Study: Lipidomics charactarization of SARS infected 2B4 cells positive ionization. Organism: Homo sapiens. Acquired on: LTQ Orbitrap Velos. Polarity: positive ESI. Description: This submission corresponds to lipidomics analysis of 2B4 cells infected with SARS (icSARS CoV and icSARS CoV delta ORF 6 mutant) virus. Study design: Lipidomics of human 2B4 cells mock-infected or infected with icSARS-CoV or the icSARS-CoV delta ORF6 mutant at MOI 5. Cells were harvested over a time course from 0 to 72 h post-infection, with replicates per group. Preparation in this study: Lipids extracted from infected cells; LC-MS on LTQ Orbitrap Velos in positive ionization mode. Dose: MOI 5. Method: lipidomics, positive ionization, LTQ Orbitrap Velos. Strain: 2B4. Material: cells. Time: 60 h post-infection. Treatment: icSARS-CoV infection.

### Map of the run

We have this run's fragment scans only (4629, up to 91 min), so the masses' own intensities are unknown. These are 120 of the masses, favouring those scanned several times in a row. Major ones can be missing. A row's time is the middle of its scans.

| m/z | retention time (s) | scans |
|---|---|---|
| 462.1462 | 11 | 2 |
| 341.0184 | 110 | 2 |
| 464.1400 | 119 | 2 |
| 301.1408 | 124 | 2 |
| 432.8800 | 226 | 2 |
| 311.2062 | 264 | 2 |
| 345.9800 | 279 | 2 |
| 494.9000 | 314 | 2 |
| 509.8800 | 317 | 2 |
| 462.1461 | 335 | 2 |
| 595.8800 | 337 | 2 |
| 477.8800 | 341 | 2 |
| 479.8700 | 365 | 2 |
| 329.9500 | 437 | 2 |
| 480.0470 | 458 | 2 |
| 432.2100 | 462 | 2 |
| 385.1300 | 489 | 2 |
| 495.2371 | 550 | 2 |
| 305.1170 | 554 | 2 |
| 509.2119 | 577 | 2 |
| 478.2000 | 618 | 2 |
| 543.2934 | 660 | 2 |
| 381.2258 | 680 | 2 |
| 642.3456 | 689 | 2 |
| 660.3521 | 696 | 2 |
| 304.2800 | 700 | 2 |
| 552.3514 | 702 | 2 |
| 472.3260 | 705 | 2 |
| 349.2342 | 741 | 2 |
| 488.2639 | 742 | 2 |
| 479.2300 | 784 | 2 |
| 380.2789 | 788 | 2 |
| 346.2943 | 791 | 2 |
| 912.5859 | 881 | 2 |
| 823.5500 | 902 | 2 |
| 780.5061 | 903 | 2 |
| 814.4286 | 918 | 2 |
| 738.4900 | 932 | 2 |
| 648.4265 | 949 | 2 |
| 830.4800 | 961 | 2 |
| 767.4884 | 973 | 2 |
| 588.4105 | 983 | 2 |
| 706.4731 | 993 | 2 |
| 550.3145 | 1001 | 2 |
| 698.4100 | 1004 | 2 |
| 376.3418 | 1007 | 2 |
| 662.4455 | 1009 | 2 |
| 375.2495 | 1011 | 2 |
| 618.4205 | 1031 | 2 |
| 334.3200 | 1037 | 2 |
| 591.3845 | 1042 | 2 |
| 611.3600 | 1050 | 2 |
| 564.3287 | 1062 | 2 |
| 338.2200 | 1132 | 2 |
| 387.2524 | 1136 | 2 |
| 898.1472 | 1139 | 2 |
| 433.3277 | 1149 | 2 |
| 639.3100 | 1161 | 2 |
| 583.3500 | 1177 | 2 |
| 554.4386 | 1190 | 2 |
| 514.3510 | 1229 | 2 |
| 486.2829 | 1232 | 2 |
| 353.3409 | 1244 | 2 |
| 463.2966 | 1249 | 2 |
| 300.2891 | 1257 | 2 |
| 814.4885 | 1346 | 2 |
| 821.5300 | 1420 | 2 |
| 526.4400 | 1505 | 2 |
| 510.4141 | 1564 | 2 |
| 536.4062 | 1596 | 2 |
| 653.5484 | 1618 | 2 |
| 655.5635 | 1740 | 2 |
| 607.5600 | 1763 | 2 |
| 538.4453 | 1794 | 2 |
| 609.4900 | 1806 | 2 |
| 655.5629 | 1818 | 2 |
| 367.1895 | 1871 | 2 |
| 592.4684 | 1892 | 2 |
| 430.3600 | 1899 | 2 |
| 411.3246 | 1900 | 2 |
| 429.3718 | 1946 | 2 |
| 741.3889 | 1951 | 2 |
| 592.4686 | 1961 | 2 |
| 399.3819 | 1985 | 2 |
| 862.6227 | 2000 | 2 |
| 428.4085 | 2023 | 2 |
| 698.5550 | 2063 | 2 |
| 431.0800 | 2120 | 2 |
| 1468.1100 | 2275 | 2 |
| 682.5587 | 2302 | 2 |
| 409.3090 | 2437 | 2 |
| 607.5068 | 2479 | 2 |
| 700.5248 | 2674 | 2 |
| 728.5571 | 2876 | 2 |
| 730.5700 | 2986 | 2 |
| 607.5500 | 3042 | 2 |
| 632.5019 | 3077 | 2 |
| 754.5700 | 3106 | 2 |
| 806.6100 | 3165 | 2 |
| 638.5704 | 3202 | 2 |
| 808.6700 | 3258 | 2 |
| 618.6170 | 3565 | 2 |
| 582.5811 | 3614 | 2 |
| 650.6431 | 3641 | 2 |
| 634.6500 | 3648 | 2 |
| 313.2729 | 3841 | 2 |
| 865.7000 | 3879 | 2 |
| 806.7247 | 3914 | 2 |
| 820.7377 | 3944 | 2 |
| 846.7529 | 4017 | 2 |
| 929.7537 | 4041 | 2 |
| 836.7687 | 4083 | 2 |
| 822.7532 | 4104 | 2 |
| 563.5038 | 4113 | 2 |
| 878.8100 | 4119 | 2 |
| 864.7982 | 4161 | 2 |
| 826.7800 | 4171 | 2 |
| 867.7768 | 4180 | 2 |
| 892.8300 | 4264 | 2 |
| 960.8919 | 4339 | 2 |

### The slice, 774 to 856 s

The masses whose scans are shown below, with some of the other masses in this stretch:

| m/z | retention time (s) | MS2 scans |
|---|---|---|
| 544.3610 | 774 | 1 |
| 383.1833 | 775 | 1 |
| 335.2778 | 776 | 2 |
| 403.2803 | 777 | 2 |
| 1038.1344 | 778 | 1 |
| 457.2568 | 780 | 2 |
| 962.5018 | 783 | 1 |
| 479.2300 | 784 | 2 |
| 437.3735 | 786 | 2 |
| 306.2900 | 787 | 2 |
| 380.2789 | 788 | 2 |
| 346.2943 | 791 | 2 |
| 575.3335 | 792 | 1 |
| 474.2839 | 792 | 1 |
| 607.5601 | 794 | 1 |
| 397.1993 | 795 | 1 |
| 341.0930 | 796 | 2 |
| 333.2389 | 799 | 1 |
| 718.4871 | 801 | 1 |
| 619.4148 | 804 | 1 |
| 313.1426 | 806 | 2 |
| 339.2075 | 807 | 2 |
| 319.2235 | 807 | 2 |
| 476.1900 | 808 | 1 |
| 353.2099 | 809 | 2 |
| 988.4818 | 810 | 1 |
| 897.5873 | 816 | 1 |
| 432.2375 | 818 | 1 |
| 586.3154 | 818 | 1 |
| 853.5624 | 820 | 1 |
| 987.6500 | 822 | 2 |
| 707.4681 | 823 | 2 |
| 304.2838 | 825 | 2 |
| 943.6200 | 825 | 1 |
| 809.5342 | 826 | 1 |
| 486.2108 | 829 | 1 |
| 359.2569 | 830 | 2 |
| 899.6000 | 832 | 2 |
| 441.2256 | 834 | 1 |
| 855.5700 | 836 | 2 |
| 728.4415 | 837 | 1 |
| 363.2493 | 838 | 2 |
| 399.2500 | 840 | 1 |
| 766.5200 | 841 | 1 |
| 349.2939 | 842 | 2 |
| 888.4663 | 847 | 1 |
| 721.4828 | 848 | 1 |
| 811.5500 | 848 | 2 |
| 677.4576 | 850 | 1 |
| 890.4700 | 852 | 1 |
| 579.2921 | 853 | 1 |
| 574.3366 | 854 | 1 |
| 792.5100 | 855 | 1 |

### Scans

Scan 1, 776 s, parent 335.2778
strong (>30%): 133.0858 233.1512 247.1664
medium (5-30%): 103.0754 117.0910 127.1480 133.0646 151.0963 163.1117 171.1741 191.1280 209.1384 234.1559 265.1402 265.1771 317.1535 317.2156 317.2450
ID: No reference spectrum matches. Formula: undetermined. Low-mass fragments fit 171.1741 C11H23O+, 133.0858 C6H13O3+, 127.1480 C9H19+, 117.0910 C6H13O2+, 103.0754 C5H11O2+.

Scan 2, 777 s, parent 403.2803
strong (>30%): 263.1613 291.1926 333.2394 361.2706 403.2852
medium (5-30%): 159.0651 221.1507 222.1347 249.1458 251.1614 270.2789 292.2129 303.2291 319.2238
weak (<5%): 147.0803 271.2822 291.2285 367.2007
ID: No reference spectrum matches. Formula: undetermined. Precursor loses C2H2O to 361.2706.

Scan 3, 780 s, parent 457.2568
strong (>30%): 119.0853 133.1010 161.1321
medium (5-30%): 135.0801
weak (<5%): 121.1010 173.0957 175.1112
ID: Best ion formula, uncertain: C27H37O6+. A better scan would help confirm this.
Peak assignments: 173.0957 C12H13O+ | 161.1321 C12H17+ | 135.0801 C9H11O+ | 133.1010 C10H13+ | 121.1010 C9H13+ | 119.0853 C9H11+

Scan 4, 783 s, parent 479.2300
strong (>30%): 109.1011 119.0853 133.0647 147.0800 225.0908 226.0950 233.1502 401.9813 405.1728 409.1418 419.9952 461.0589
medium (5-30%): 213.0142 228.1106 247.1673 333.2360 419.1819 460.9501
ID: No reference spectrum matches. Formula: undetermined. Low-mass fragments fit 119.0853 C9H11+, 109.1011 C8H13+.

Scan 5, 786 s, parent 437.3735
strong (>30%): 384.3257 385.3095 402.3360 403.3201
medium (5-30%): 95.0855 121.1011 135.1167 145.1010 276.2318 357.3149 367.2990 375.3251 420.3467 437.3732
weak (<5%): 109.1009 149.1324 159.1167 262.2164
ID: Best ion formula, uncertain: C26H49N2O3+. A better scan would help confirm this.

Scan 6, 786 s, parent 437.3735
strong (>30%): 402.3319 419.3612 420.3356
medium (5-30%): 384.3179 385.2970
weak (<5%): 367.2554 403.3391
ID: Best ion formula, uncertain: C26H49N2O3+. A better scan would help confirm this.

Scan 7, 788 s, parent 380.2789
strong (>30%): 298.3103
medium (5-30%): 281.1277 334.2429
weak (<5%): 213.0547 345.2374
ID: Best ion formula, uncertain: C22H38NO4+. A better scan would help confirm this. Some main peaks are unassigned, so the spectrum may be mixed.

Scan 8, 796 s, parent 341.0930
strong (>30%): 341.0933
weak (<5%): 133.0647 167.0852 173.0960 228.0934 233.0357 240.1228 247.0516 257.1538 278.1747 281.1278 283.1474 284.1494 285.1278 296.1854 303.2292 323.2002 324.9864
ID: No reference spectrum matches. Formula: undetermined.

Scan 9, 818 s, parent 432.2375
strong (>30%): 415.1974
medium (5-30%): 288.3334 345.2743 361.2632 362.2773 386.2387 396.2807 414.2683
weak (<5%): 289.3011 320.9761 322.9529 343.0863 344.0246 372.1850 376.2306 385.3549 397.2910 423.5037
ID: Best ion formula, uncertain: C24H34NO6+. A better scan would help confirm this.

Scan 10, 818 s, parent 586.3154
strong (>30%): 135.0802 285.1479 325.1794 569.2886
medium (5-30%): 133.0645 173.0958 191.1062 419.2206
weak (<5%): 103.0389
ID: Tentatively CC(C)(c1ccc(O)cc1)c1ccc(OCC(O)COc2ccc(C(C)(C)c3ccc(OCC4CO4)cc3)cc2)cc1 or a related isomer (C36H40O6, [M+NH4]+). Class: Benzene and substituted derivatives.
Peak assignments: 569.2886 C36H41O6+ loss of NH3 | 419.2206 C27H31O4+ loss of C9H13NO2 | 325.1794 C21H25O3+ | 285.1479 C18H21O3+ | 191.1062 C12H15O2+ | 173.0958 C12H13O+ | 135.0802 C9H11O+ | 133.0645 C9H9O+
Candidates for C36H40O6 [M+NH4]+, with the chance of each: CC(C)(c1ccc(O)cc1)c1ccc(OCC(O)COc2ccc(C(C)(C)c3ccc(OCC4CO4)cc3)cc2)cc1 (0.22) | CC1(C)c2ccc(cc2)OCC(O)COc2ccc(cc2)C(C)(C)c2ccc(cc2)OCC(O)COc2ccc1cc2 (0.22) | not listed (0.56)

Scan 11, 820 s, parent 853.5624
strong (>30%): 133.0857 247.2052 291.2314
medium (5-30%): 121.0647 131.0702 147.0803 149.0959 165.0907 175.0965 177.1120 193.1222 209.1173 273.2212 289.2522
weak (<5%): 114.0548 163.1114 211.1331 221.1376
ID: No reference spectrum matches. Formula: undetermined. Low-mass fragments fit 149.0959 C10H13O+, 133.0857 C6H13O3+, 131.0702 C6H11O3+, 121.0647 C8H9O+.

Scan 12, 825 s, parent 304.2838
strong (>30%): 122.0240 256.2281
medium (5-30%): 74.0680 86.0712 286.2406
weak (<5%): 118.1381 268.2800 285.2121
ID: Best ion formula, uncertain: C17H38NO3+. A better scan would help confirm this.

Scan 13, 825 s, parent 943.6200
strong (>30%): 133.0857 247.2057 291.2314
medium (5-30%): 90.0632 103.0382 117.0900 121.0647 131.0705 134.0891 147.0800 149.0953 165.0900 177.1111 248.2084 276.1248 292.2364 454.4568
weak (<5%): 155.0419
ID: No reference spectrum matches. Formula: undetermined. Low-mass fragments fit 133.0857 C6H13O3+, 131.0705 C6H11O3+, 121.0647 C8H9O+, 103.0382 C4H7O3+.

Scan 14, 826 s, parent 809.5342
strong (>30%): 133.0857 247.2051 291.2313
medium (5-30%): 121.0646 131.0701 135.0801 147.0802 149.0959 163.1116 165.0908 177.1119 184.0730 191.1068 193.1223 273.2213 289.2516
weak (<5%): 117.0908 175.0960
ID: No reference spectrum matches. Formula: undetermined. Low-mass fragments fit 163.1116 C11H15O+, 149.0959 C10H13O+, 135.0801 C9H11O+, 133.0857 C6H13O3+, 131.0701 C6H11O3+, 121.0646 C8H9O+.

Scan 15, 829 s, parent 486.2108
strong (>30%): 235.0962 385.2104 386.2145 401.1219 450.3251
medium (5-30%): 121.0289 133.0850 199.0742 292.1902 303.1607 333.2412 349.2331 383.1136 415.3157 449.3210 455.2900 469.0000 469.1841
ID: Best ion formula, uncertain: C26H32NO8+. A better scan would help confirm this.

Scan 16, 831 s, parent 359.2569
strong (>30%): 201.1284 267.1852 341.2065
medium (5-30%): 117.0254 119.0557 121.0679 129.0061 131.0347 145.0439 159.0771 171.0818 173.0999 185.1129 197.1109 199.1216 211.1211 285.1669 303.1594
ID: Composition C23H35O3+; not identified further. A better scan would help confirm this. Some main peaks are unassigned, so the spectrum may be mixed.

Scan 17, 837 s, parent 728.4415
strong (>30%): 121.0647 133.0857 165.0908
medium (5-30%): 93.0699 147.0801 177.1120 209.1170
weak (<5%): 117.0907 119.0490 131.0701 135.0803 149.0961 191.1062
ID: [M+NH4]+ of C34H62O15; best candidate, uncertain: OCCOCCOCCOCCOCCOCCOCCOCCOCCOCCOCCOCCOCCOCCOc1ccccc1.
Peak assignments: 209.1170 C12H17O3+ | 177.1120 C8H17O4+ | 165.0908 C10H13O2+ | 147.0801 C10H11O+ | 133.0857 C6H13O3+ | 131.0701 C6H11O3+ | 121.0647 C8H9O+ | 93.0699 C7H9+
Candidates for C34H62O15 [M+NH4]+, with the chance of each: OCCOCCOCCOCCOCCOCCOCCOCCOCCOCCOCCOCCOCCOCCOc1ccccc1 (0.53) | not listed (0.47)

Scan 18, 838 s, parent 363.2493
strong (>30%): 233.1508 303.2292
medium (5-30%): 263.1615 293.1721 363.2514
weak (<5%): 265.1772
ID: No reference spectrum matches. Candidate ion formulas, none certain: C20H36NaO4+ 0.22; C20H34F3O2+ 0.18. Precursor loses C2H4O2 to 303.2292.

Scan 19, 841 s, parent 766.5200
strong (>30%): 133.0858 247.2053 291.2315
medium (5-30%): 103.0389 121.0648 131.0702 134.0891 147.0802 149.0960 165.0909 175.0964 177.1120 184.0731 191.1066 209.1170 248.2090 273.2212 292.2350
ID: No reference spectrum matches. Formula: undetermined. Low-mass fragments fit 149.0960 C10H13O+, 133.0858 C6H13O3+, 131.0702 C6H11O3+, 121.0648 C8H9O+, 103.0389 C4H7O3+.

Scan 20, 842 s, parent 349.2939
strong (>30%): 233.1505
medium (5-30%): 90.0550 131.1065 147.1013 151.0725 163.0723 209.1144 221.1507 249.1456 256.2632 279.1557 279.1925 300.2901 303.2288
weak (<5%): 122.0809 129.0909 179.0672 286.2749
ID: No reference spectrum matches. Formula: undetermined. Low-mass fragments fit 147.1013 C7H15O3+, 131.1065 C7H15O2+, 90.0550 C3H8NO2+.

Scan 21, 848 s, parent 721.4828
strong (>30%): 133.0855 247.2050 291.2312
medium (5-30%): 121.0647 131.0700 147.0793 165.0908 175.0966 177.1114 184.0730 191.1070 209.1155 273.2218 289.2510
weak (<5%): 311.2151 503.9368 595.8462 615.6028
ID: Ion C36H69N2O12+, likely [M+NH4]+ of C36H65NO12; structure open.
Peak assignments: 291.2312 C19H31O2+ | 289.2510 C20H33O+ | 273.2218 C19H29O+ | 247.2050 C17H27O+ | 191.1070 C12H15O2+ | 177.1114 C8H17O4+ | 175.0966 C8H15O4+ | 165.0908 C10H13O2+ | 147.0793 C10H11O+ | 133.0855 C6H13O3+ | 131.0700 C6H11O3+ | 121.0647 C8H9O+

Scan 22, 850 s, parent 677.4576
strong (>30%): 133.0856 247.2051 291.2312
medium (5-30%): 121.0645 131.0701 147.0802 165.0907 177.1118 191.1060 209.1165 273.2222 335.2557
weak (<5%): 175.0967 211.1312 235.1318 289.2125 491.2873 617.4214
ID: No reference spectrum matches. Candidate ion formulas, none certain: C37H66NaO9+ 0.22. Low-mass fragments fit 133.0856 C6H13O3+, 131.0701 C6H11O3+, 121.0645 C8H9O+.

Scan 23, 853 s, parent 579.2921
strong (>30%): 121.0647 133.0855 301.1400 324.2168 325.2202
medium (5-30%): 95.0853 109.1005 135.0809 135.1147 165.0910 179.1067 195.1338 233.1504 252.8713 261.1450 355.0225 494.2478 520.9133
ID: Best ion formula, uncertain: C32H44NaO8+.
Peak assignments: 301.1400 C16H22NaO4+ | 261.1450 C14H22NaO3+ | 233.1504 C13H22NaO2+ | 179.1067 C11H15O2+ | 165.0910 C10H13O2+ | 135.0809 C9H11O+ | 121.0647 C8H9O+ | 109.1005 C8H13+ | 95.0853 C7H11+

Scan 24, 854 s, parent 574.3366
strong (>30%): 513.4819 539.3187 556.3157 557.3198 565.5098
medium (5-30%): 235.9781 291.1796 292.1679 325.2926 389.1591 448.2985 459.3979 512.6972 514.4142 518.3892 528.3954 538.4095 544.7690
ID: Best ion formula, uncertain: C32H48NO8+. Another ion of the same compound would help confirm this. Some main peaks are unassigned, so the spectrum may be mixed.

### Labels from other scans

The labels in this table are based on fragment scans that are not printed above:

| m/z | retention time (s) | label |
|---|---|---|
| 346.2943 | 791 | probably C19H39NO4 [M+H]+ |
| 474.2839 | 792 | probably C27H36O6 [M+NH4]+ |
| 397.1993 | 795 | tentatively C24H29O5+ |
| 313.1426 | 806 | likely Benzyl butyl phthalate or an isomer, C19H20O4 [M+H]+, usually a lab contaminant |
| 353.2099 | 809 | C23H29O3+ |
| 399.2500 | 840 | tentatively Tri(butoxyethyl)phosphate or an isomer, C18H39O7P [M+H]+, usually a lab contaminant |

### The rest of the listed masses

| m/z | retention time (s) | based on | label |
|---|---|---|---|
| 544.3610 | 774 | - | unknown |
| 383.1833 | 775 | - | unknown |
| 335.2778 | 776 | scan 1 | unknown |
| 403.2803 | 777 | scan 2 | unknown |
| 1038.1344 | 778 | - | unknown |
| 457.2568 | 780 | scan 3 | tentatively C27H37O6+ |
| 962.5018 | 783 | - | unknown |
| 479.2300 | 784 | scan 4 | unknown |
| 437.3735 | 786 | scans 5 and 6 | tentatively C26H49N2O3+ |
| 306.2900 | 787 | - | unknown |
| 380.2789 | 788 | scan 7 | tentatively C22H38NO4+ (the spectrum may be mixed) |
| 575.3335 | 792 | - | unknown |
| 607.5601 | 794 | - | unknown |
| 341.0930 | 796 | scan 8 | unknown |
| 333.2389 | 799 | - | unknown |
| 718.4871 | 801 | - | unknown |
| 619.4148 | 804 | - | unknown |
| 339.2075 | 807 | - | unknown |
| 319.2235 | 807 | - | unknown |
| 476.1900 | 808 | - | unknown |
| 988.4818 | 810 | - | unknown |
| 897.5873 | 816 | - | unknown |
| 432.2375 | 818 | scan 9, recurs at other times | tentatively C24H34NO6+ (perhaps background, or a peak's tail) |
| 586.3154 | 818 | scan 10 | tentatively CC(C)(c1ccc(O)cc1)c1ccc(OCC(O)COc2ccc(C(C)(C)c3ccc(OCC4CO4)cc3)cc2)cc1 or an isomer, C36H40O6 [M+NH4]+, usually a lab contaminant |
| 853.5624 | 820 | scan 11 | unknown |
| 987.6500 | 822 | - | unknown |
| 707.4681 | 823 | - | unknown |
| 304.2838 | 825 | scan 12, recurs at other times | tentatively C17H38NO3+ (perhaps background, or a peak's tail) |
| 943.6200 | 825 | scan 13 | unknown |
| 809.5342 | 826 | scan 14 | unknown |
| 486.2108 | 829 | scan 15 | tentatively C26H32NO8+ |
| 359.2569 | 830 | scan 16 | probably C23H35O3+ (the spectrum may be mixed) |
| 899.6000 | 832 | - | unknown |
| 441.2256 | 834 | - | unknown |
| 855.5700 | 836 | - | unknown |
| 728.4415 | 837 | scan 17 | tentatively OCCOCCOCCOCCOCCOCCOCCOCCOCCOCCOCCOCCOCCOCCOc1ccccc1, C34H62O15 [M+NH4]+, usually a lab contaminant |
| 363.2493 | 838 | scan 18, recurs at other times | unknown (perhaps background, or a peak's tail) |
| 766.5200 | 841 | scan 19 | unknown |
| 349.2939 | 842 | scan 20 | unknown |
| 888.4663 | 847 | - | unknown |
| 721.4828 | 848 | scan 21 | probably C36H65NO12 [M+NH4]+ |
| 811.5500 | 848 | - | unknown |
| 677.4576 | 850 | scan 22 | unknown |
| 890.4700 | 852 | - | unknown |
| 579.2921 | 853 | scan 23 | tentatively C32H44NaO8+ |
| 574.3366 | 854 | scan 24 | tentatively C32H48NO8+ (the spectrum may be mixed) |
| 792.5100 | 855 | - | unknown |